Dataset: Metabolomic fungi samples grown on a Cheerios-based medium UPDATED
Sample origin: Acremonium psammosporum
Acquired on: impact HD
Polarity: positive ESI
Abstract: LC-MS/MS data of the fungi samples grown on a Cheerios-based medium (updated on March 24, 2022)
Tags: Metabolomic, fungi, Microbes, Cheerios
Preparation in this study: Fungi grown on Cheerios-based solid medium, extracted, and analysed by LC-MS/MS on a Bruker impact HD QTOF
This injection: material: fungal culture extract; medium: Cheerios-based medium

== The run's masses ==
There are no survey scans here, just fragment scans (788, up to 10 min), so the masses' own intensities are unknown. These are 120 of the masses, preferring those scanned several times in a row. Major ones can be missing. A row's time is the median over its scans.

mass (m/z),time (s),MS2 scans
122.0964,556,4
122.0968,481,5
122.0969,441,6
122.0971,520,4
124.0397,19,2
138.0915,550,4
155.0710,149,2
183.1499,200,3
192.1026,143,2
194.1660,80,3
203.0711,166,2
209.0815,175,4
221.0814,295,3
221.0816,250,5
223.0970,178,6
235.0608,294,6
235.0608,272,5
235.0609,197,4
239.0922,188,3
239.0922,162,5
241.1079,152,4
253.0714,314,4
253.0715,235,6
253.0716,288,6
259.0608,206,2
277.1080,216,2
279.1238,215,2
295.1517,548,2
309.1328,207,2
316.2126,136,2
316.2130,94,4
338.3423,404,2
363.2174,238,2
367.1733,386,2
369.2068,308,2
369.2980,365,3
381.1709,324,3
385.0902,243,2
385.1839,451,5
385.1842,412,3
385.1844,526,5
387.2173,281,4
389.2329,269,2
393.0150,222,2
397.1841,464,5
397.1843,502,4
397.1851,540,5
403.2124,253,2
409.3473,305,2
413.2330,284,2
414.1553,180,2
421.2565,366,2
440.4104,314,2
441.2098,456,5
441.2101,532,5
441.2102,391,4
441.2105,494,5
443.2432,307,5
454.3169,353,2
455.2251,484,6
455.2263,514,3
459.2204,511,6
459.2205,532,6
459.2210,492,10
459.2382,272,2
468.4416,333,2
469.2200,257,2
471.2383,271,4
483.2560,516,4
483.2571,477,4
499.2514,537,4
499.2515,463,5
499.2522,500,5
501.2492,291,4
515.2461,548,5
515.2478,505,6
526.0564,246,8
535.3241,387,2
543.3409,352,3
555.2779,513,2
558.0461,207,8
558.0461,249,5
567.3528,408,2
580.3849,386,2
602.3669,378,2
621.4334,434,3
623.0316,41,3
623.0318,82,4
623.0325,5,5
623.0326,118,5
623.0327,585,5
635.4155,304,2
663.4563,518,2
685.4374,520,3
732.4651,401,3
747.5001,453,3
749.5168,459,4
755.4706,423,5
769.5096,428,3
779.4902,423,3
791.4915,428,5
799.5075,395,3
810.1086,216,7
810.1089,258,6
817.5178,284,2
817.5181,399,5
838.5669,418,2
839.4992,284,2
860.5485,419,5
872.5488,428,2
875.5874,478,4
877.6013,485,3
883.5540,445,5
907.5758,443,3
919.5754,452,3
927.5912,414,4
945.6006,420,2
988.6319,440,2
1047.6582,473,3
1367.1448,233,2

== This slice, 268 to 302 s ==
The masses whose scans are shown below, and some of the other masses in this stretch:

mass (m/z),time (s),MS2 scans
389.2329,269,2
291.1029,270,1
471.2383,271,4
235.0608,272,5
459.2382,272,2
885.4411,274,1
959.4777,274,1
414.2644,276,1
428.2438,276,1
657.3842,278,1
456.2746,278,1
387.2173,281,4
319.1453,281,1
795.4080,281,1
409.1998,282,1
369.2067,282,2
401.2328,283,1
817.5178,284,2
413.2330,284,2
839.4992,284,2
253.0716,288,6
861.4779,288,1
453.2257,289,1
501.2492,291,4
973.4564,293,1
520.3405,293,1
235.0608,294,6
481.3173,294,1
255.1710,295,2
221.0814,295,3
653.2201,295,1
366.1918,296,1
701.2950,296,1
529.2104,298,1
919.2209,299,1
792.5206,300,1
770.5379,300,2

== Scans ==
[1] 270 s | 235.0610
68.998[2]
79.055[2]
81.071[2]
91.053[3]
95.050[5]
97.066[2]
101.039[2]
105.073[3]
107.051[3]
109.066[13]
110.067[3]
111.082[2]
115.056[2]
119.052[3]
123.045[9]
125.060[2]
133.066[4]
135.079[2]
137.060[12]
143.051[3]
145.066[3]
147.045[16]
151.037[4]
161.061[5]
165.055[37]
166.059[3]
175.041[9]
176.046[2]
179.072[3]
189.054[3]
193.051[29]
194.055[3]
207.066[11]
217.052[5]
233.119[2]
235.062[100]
C12H11O5+; most likely C12H10O5 as [M+H]+. No structure assigned. (p = 0.72).
Assigned peaks: m/z 235.062 precursor; m/z 207.066 C11H11O4+; m/z 193.051 C10H9O4+; m/z 179.072 C10H11O3+; m/z 165.055 C9H9O3+; m/z 161.061 C10H9O2+; m/z 147.045 C9H7O2+; m/z 145.066 C10H9O+; m/z 137.060 C8H9O2+; m/z 133.066 C9H9O+; m/z 115.056 C9H7+; m/z 101.039 C8H5+; m/z 95.050 C6H7O+; m/z 79.055 C6H7+; m/z 68.998 C3HO2+
Ranked candidates for C12H10O5 [M+H]+: Phloroglucide, Oc1cc(O)cc(-c2c(O)cc(O)cc2O)c1 (10%); 6-[(3,5-dihydroxyphenyl)methyl]-4-hydroxypyran-2-one, O=c1cc(O)cc(Cc2cc(O)cc(O)c2)o1 (4%); O=C1CCc2c(cc(O)c3c2OC(=O)CC3)O1 (4%); none of these (82%)

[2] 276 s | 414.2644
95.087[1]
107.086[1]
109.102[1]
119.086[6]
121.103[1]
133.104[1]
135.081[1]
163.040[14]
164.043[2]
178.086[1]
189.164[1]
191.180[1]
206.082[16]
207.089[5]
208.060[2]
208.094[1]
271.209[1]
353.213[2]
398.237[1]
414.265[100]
C25H36NO4+; most likely C25H35NO4 as [M+H]+. No structure assigned. (p = 0.98).
Assigned peaks: m/z 414.265 precursor; m/z 353.213 C23H29O3+; m/z 206.082 C11H12NO3+; m/z 191.180 C14H23+; m/z 189.164 C14H21+; m/z 178.086 C10H12NO2+; m/z 163.040 C9H7O3+; m/z 135.081 C9H11O+; m/z 119.086 C9H11+; m/z 109.102 C8H13+; m/z 107.086 C8H11+

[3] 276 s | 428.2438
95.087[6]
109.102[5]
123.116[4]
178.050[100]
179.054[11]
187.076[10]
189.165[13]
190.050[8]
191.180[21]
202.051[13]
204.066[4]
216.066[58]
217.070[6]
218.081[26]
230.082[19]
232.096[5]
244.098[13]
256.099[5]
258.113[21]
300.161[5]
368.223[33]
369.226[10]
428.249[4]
C25H33NO5, [M+H]+: Stachybomycin E or an isomer (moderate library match). CC(=O)OC1CCC2(C)C(CCC(C)C23Cc2c(O)cc4c(c2O3)CNC4=O)C1(C)C. Compound class: Organoheterocyclic compounds / Isoindoles and derivatives.
Assigned peaks: m/z 428.249 precursor; m/z 368.223 C23H30NO3+; m/z 258.113 C15H16NO3+; m/z 230.082 C13H12NO3+; m/z 218.081 C12H12NO3+; m/z 216.066 C12H10NO3+; m/z 191.180 C14H23+; m/z 178.050 C9H8NO3+

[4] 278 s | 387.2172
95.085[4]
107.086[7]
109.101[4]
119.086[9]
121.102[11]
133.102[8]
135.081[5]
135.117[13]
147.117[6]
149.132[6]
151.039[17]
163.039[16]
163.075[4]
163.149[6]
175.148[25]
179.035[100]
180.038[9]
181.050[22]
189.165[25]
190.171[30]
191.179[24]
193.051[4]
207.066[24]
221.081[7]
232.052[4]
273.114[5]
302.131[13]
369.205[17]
C23H31O5+; most likely C23H30O5 as [M+H]+. No structure assigned. (p = 0.98).
Assigned peaks: m/z 273.114 C16H17O4+; m/z 221.081 C12H13O4+; m/z 207.066 C11H11O4+; m/z 193.051 C10H9O4+; m/z 191.179 C14H23+; m/z 190.171 C14H22+•; m/z 189.165 C14H21+; m/z 181.050 C9H9O4+; m/z 179.035 C9H7O4+; m/z 175.148 C13H19+; m/z 163.149 C12H19+; m/z 163.075 C10H11O2+; m/z 163.039 C9H7O3+; m/z 151.039 C8H7O3+; m/z 149.132 C11H17+; m/z 147.117 C11H15+; m/z 135.117 C10H15+; m/z 135.081 C9H11O+; m/z 133.102 C10H13+; m/z 121.102 C9H13+; m/z 119.086 C9H11+; m/z 109.101 C8H13+; m/z 107.086 C8H11+; m/z 95.085 C7H11+
Ranked candidates for C23H30O5 [M+H]+: Stachybotrydial, CC1CCC2C(C)(C)C(O)CCC2(C)C12Cc1c(O)cc(C=O)c(C=O)c1O2 (23%); Stachybotrane A, CC1CCC2C(C)(C)C(O)CCC2(C)C12Cc1c(O)cc3c(c1O2)COC3=O (13%); Stachartin B, CC1CCC2C(C)(C)C(O)CCC2(C)C12Cc1c(O)cc3c(c1O2)C(=O)OC3 (11%); none of these (53%)

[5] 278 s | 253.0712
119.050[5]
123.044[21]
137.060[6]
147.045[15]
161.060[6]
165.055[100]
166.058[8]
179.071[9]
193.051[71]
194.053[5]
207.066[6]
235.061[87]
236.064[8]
C12H13O6+; most likely C12H12O6 as [M+H]+. No structure assigned. (p = 0.93).
Assigned peaks: m/z 235.061 C12H11O5+; m/z 207.066 C11H11O4+; m/z 193.051 C10H9O4+; m/z 179.071 C10H11O3+; m/z 165.055 C9H9O3+; m/z 161.060 C10H9O2+; m/z 147.045 C9H7O2+; m/z 137.060 C8H9O2+; m/z 119.050 C8H7O+

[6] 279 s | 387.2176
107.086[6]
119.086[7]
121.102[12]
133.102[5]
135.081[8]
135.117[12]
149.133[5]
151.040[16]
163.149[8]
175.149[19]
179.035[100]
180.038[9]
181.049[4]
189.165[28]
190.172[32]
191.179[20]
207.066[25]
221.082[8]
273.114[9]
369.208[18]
C23H31O5+; most likely C23H30O5 as [M+H]+. No structure assigned. (p = 0.99).
Assigned peaks: m/z 369.208 C23H29O4+; m/z 273.114 C16H17O4+; m/z 221.082 C12H13O4+; m/z 207.066 C11H11O4+; m/z 191.179 C14H23+; m/z 190.172 C14H22+•; m/z 189.165 C14H21+; m/z 181.049 C9H9O4+; m/z 179.035 C9H7O4+; m/z 175.149 C13H19+; m/z 163.149 C12H19+; m/z 151.040 C8H7O3+; m/z 149.133 C11H17+; m/z 135.117 C10H15+; m/z 135.081 C9H11O+; m/z 133.102 C10H13+; m/z 121.102 C9H13+; m/z 119.086 C9H11+; m/z 107.086 C8H11+
Ranked candidates for C23H30O5 [M+H]+: Stachybotrydial, CC1CCC2C(C)(C)C(O)CCC2(C)C12Cc1c(O)cc(C=O)c(C=O)c1O2 (23%); Stachybotrane A, CC1CCC2C(C)(C)C(O)CCC2(C)C12Cc1c(O)cc3c(c1O2)COC3=O (13%); Stachartin B, CC1CCC2C(C)(C)C(O)CCC2(C)C12Cc1c(O)cc3c(c1O2)C(=O)OC3 (11%); none of these (53%)

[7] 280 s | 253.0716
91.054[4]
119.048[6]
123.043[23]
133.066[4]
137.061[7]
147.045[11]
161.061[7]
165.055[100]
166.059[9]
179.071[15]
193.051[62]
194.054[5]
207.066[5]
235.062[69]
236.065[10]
C12H13O6+; most likely C12H12O6 as [M+H]+. No structure assigned. (p = 0.92).
Assigned peaks: m/z 235.062 C12H11O5+; m/z 207.066 C11H11O4+; m/z 193.051 C10H9O4+; m/z 179.071 C10H11O3+; m/z 165.055 C9H9O3+; m/z 147.045 C9H7O2+; m/z 133.066 C9H9O+; m/z 91.054 C7H7+

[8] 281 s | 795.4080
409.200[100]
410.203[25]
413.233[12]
Appears at about the same time as scan 4, and together they fit one molecule, C23H30O5, as [M+H]+ there and [2M+Na]+ here. Going by this scan only: Ion formula probably C32H70NaO16P2+. (p = 0.89). Class: Organic phosphoric acids and derivatives.
Assigned peaks: m/z 413.233 C25H33O5+

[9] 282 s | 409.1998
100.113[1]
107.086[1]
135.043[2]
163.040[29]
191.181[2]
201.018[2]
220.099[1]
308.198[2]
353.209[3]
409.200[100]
Comes out with scan 4, and the two masses fit one molecule, C23H30O5, as [M+H]+ there and [M+Na]+ here. So this ion is probably C23H30NaO5+.
Assigned peaks: m/z 409.200 precursor; m/z 353.209 C21H30NaO3+; m/z 163.040 C9H7O3+; m/z 135.043 C6H8NaO2+; m/z 107.086 C8H11+

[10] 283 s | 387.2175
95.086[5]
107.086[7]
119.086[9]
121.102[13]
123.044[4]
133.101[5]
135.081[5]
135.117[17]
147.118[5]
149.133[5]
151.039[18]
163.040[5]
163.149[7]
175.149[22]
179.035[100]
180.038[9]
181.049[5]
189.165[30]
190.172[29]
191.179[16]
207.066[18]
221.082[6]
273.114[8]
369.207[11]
C23H31O5+; most likely C23H30O5 as [M+H]+. No structure assigned. (p = 0.98).
Assigned peaks: m/z 369.207 C23H29O4+; m/z 273.114 C16H17O4+; m/z 221.082 C12H13O4+; m/z 207.066 C11H11O4+; m/z 191.179 C14H23+; m/z 190.172 C14H22+•; m/z 189.165 C14H21+; m/z 181.049 C9H9O4+; m/z 179.035 C9H7O4+; m/z 175.149 C13H19+; m/z 163.149 C12H19+; m/z 163.040 C9H7O3+; m/z 151.039 C8H7O3+; m/z 149.133 C11H17+; m/z 135.117 C10H15+; m/z 135.081 C9H11O+; m/z 133.101 C10H13+; m/z 121.102 C9H13+; m/z 119.086 C9H11+; m/z 107.086 C8H11+; m/z 95.086 C7H11+
Ranked candidates for C23H30O5 [M+H]+: Stachybotrydial, CC1CCC2C(C)(C)C(O)CCC2(C)C12Cc1c(O)cc(C=O)c(C=O)c1O2 (23%); Stachybotrane A, CC1CCC2C(C)(C)C(O)CCC2(C)C12Cc1c(O)cc3c(c1O2)COC3=O (13%); Stachartin B, CC1CCC2C(C)(C)C(O)CCC2(C)C12Cc1c(O)cc3c(c1O2)C(=O)OC3 (11%); none of these (53%)

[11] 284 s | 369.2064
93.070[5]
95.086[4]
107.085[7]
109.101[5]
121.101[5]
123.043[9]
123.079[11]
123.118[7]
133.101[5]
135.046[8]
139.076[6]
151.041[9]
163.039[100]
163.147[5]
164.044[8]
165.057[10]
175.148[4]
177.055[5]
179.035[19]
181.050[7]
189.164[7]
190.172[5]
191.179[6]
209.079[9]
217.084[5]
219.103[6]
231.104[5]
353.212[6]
Appears at about the same time as scan 4, and the two masses fit one molecule, C23H30O5, as [M+H]+ there and [M+H-H2O]+ here. That would make the ion C23H29O4+.
Assigned peaks: m/z 219.103 C13H15O3+; m/z 191.179 C14H23+; m/z 189.164 C14H21+; m/z 181.050 C9H9O4+; m/z 179.035 C9H7O4+; m/z 177.055 C10H9O3+; m/z 175.148 C13H19+; m/z 163.039 C9H7O3+; m/z 139.076 C8H11O2+; m/z 133.101 C10H13+; m/z 123.118 C9H15+; m/z 121.101 C9H13+; m/z 109.101 C8H13+; m/z 107.085 C8H11+; m/z 95.086 C7H11+; m/z 93.070 C7H9+

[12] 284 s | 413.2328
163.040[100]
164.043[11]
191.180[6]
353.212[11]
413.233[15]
Tentatively Stachybotrysin B, CC(=O)OC1CCC2(C)C(CCC(C)C23Cc2c(O)cc(CO)c(C=O)c2O3)C1(C)C or a related isomer (C25H34O6, [M+H-H2O]+). (p = 0.61).
Assigned peaks: m/z 413.233 precursor; m/z 353.212 C23H29O3+; m/z 191.180 C14H23+; m/z 163.040 C9H7O3+
Ranked candidates for C25H34O6 [M+H-H2O]+: Stachybotrysin B, CC(=O)OC1CCC2(C)C(CCC(C)C23Cc2c(O)cc(CO)c(C=O)c2O3)C1(C)C (6%); Myrothecisin C, CC(=O)OC1CC=C2C(CCC(C)C2(C)Cc2c(O)cc(CO)c(C=O)c2O)C1(C)C (5%); none of these (89%)

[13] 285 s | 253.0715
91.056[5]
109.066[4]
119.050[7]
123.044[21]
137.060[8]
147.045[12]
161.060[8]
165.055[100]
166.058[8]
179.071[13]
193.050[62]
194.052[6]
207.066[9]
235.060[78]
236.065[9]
C12H13O6+; most likely C12H12O6 as [M+H]+. No structure assigned. (p = 0.93).
Assigned peaks: m/z 235.060 C12H11O5+; m/z 207.066 C11H11O4+; m/z 193.050 C10H9O4+; m/z 179.071 C10H11O3+; m/z 165.055 C9H9O3+; m/z 161.060 C10H9O2+; m/z 147.045 C9H7O2+; m/z 137.060 C8H9O2+; m/z 119.050 C8H7O+; m/z 109.066 C7H9O+

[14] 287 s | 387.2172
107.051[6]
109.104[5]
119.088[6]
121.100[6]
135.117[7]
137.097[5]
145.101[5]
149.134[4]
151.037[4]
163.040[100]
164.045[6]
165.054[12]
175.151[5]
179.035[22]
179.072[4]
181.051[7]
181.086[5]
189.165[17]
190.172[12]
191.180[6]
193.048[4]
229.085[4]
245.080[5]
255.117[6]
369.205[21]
The ion is C23H31O5+. (p = 1.00).
Assigned peaks: m/z 255.117 C20H15+; m/z 191.180 C14H23+; m/z 190.172 C14H22+•; m/z 181.086 C10H13O3+; m/z 181.051 C9H9O4+; m/z 179.072 C10H11O3+; m/z 179.035 C9H7O4+; m/z 163.040 C9H7O3+; m/z 145.101 C11H13+; m/z 137.097 C9H13O+; m/z 135.117 C10H15+

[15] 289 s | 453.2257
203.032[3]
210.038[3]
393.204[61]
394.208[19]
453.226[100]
C25H34NaO6+; most likely C25H34O6 as [M+Na]+. No structure assigned. (p = 0.77).
Assigned peaks: m/z 453.226 precursor; m/z 393.204 C23H30NaO4+; m/z 203.032 C9H8NaO4+

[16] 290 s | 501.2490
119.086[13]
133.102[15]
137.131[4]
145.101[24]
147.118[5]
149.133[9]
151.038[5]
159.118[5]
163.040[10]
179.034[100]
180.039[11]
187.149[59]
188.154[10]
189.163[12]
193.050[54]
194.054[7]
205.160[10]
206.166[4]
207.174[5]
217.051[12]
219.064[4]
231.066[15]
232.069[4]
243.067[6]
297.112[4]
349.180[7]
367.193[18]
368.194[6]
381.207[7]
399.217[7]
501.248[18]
C28H37O8+; most likely C28H36O8 as [M+H]+. No structure assigned. (p = 0.78).
Assigned peaks: m/z 501.248 precursor; m/z 399.217 C24H31O5+; m/z 381.207 C24H29O4+; m/z 367.193 C23H27O4+; m/z 349.180 C23H25O3+; m/z 297.112 C18H17O4+; m/z 231.066 C13H11O4+; m/z 217.051 C12H9O4+; m/z 207.174 C14H23O+; m/z 205.160 C14H21O+; m/z 193.050 C10H9O4+; m/z 187.149 C14H19+; m/z 179.034 C9H7O4+; m/z 163.040 C9H7O3+; m/z 159.118 C12H15+; m/z 149.133 C11H17+; m/z 147.118 C11H15+; m/z 145.101 C11H13+; m/z 133.102 C10H13+; m/z 119.086 C9H11+

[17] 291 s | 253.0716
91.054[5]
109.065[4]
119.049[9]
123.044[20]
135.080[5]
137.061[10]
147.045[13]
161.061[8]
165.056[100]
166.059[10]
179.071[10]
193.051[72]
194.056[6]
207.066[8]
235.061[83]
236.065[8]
C12H13O6+; most likely C12H12O6 as [M+H]+. No structure assigned. (p = 0.93).
Assigned peaks: m/z 235.061 C12H11O5+; m/z 207.066 C11H11O4+; m/z 193.051 C10H9O4+; m/z 179.071 C10H11O3+; m/z 165.056 C9H9O3+; m/z 161.061 C10H9O2+; m/z 147.045 C9H7O2+; m/z 135.080 C9H11O+; m/z 119.049 C8H7O+; m/z 109.065 C7H9O+; m/z 91.054 C7H7+

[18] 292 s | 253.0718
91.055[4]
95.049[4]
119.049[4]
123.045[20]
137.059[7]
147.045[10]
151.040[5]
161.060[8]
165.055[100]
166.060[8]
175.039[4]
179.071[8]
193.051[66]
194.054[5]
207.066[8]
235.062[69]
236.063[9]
C12H13O6+; most likely C12H12O6 as [M+H]+. No structure assigned. (p = 0.92).
Assigned peaks: m/z 207.066 C11H11O4+; m/z 193.051 C10H9O4+; m/z 179.071 C10H11O3+; m/z 175.039 C10H7O3+; m/z 165.055 C9H9O3+; m/z 161.060 C10H9O2+; m/z 151.040 C8H7O3+; m/z 147.045 C9H7O2+; m/z 119.049 C8H7O+; m/z 95.049 C6H7O+; m/z 91.055 C7H7+

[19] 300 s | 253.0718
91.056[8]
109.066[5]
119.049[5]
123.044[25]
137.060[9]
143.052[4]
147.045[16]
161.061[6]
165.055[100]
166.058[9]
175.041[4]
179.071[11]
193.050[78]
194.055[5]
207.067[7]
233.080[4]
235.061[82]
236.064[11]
C12H13O6+; most likely C12H12O6 as [M+H]+. No structure assigned. (p = 0.93).
Assigned peaks: m/z 235.061 C12H11O5+; m/z 207.067 C11H11O4+; m/z 193.050 C10H9O4+; m/z 179.071 C10H11O3+; m/z 165.055 C9H9O3+; m/z 161.061 C10H9O2+; m/z 147.045 C9H7O2+; m/z 137.060 C8H9O2+; m/z 119.049 C8H7O+; m/z 109.066 C7H9O+

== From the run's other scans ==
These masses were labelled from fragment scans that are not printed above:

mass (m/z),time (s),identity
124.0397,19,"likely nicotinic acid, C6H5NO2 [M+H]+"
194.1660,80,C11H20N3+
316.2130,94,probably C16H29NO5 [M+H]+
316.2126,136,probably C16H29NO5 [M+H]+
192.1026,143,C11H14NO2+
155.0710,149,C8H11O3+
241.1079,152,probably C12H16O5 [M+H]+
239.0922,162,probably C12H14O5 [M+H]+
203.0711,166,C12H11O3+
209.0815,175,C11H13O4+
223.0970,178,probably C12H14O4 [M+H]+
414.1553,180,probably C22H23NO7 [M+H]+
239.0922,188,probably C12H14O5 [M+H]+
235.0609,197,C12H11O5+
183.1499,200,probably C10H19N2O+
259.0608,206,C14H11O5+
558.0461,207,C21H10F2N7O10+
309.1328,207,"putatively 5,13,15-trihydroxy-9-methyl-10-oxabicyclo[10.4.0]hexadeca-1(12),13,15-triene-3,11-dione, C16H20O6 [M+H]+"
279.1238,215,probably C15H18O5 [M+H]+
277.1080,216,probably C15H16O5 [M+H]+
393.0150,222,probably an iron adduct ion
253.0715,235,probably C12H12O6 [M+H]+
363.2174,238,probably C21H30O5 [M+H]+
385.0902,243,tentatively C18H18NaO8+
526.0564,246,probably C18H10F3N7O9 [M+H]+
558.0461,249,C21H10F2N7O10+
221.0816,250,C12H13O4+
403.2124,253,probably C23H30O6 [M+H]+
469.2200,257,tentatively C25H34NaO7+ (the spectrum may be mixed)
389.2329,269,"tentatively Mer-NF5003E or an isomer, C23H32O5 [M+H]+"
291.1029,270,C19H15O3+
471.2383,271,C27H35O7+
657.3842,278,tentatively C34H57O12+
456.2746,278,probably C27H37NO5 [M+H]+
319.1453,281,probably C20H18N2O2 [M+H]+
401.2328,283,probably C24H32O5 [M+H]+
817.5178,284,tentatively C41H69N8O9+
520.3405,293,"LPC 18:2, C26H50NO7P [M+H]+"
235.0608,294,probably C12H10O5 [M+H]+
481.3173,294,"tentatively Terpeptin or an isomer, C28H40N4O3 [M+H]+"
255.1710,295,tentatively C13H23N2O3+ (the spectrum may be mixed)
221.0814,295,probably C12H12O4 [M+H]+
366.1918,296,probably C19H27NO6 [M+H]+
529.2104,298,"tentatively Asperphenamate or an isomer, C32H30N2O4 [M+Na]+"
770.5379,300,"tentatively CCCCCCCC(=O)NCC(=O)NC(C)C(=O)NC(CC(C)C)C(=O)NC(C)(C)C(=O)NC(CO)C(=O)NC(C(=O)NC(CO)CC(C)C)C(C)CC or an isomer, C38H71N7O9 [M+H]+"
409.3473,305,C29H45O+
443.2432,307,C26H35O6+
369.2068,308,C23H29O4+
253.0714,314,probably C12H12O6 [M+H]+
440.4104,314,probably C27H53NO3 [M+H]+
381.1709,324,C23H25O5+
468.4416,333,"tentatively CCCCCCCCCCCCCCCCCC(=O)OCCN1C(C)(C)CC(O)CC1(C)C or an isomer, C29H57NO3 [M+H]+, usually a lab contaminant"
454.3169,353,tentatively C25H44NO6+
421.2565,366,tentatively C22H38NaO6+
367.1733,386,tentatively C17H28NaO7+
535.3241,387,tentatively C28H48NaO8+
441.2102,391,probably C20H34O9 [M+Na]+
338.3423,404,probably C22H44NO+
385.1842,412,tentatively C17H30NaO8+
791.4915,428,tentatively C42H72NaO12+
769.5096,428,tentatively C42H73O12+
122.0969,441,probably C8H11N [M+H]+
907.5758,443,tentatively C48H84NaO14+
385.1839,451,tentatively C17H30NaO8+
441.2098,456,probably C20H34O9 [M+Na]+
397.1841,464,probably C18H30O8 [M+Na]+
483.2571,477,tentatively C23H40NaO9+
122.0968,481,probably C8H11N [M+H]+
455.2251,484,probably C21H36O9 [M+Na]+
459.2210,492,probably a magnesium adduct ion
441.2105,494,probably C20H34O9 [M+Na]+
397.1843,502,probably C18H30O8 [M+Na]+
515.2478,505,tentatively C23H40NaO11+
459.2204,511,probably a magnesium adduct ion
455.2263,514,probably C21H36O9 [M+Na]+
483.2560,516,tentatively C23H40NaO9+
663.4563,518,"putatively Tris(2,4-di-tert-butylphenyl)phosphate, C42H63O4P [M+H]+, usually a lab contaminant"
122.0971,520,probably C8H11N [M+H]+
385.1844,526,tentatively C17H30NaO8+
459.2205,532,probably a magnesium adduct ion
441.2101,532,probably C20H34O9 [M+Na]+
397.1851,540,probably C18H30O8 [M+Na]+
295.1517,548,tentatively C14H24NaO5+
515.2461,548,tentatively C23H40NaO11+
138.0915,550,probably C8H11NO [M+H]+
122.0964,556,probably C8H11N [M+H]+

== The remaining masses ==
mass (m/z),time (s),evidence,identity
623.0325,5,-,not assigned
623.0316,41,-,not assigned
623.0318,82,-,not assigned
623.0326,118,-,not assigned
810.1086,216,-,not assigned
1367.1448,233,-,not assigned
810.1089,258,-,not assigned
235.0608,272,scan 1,probably C12H10O5 [M+H]+
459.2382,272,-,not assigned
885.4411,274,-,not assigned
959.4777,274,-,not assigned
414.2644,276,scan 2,probably C25H35NO4 [M+H]+
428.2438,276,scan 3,"tentatively Stachybomycin E or an isomer, C25H33NO5 [M+H]+"
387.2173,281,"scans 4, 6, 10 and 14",probably C23H30O5 [M+H]+
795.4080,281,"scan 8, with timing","tentatively C32H70NaO16P2+, though it may just be [2M+Na]+ of the molecule that gives 387.2173 (C23H30O5)"
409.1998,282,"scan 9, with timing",probably [M+Na]+ of the molecule that gives 387.2173 (C23H30O5)
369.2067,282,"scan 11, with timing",probably [M+H-H2O]+ of the molecule that gives 387.2173 (C23H30O5)
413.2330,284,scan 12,"tentatively Stachybotrysin B or an isomer, C25H34O6 [M+H-H2O]+"
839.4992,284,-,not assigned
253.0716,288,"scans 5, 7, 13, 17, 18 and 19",probably C12H12O6 [M+H]+
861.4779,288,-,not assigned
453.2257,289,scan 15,probably C25H34O6 [M+Na]+
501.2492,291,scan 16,probably C28H36O8 [M+H]+
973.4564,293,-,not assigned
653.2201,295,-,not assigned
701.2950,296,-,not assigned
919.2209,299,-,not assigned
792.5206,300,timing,probably [M+Na]+ of the molecule that gives 770.5379 (C38H71N7O9)
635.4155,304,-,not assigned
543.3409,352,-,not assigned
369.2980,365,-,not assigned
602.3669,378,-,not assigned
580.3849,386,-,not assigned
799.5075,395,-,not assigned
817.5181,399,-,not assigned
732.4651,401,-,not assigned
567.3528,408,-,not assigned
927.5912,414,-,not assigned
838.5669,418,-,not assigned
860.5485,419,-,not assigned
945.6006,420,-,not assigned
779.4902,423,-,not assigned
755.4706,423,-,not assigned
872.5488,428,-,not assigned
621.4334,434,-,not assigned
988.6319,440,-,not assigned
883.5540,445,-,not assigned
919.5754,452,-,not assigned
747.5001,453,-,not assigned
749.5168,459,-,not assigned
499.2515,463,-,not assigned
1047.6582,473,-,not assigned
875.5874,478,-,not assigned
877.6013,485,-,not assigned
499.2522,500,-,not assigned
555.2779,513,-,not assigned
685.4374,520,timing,"probably [M+Na]+ of the molecule that gives 663.4563 (putatively Tris(2,4-di-tert-butylphenyl)phosphate), usually a lab contaminant"
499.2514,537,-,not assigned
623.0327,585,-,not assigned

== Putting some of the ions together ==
- At 281 s, 3 masses probably come from one molecule, C23H30O5: 387.2173 [M+H]+, 409.1998 [M+Na]+ and 369.2067 [M+H-H2O]+.
- At 300 s, 2 masses probably come from one molecule, tentatively CCCCCCCC(=O)NCC(=O)NC(C)C(=O)NC(CC(C)C)C(=O)NC(C)(C)C(=O)NC(CO)C(=O)NC(C(=O)NC(CO)CC(C)C)C(C)CC or an isomer (C38H71N7O9): 770.5379 [M+H]+ and 792.5206 [M+Na]+.
- At 518 s, 2 masses probably come from one molecule, putatively Tris(2,4-di-tert-butylphenyl)phosphate (C42H63O4P), usually a lab contaminant: 663.4563 [M+H]+ and 685.4374 [M+Na]+.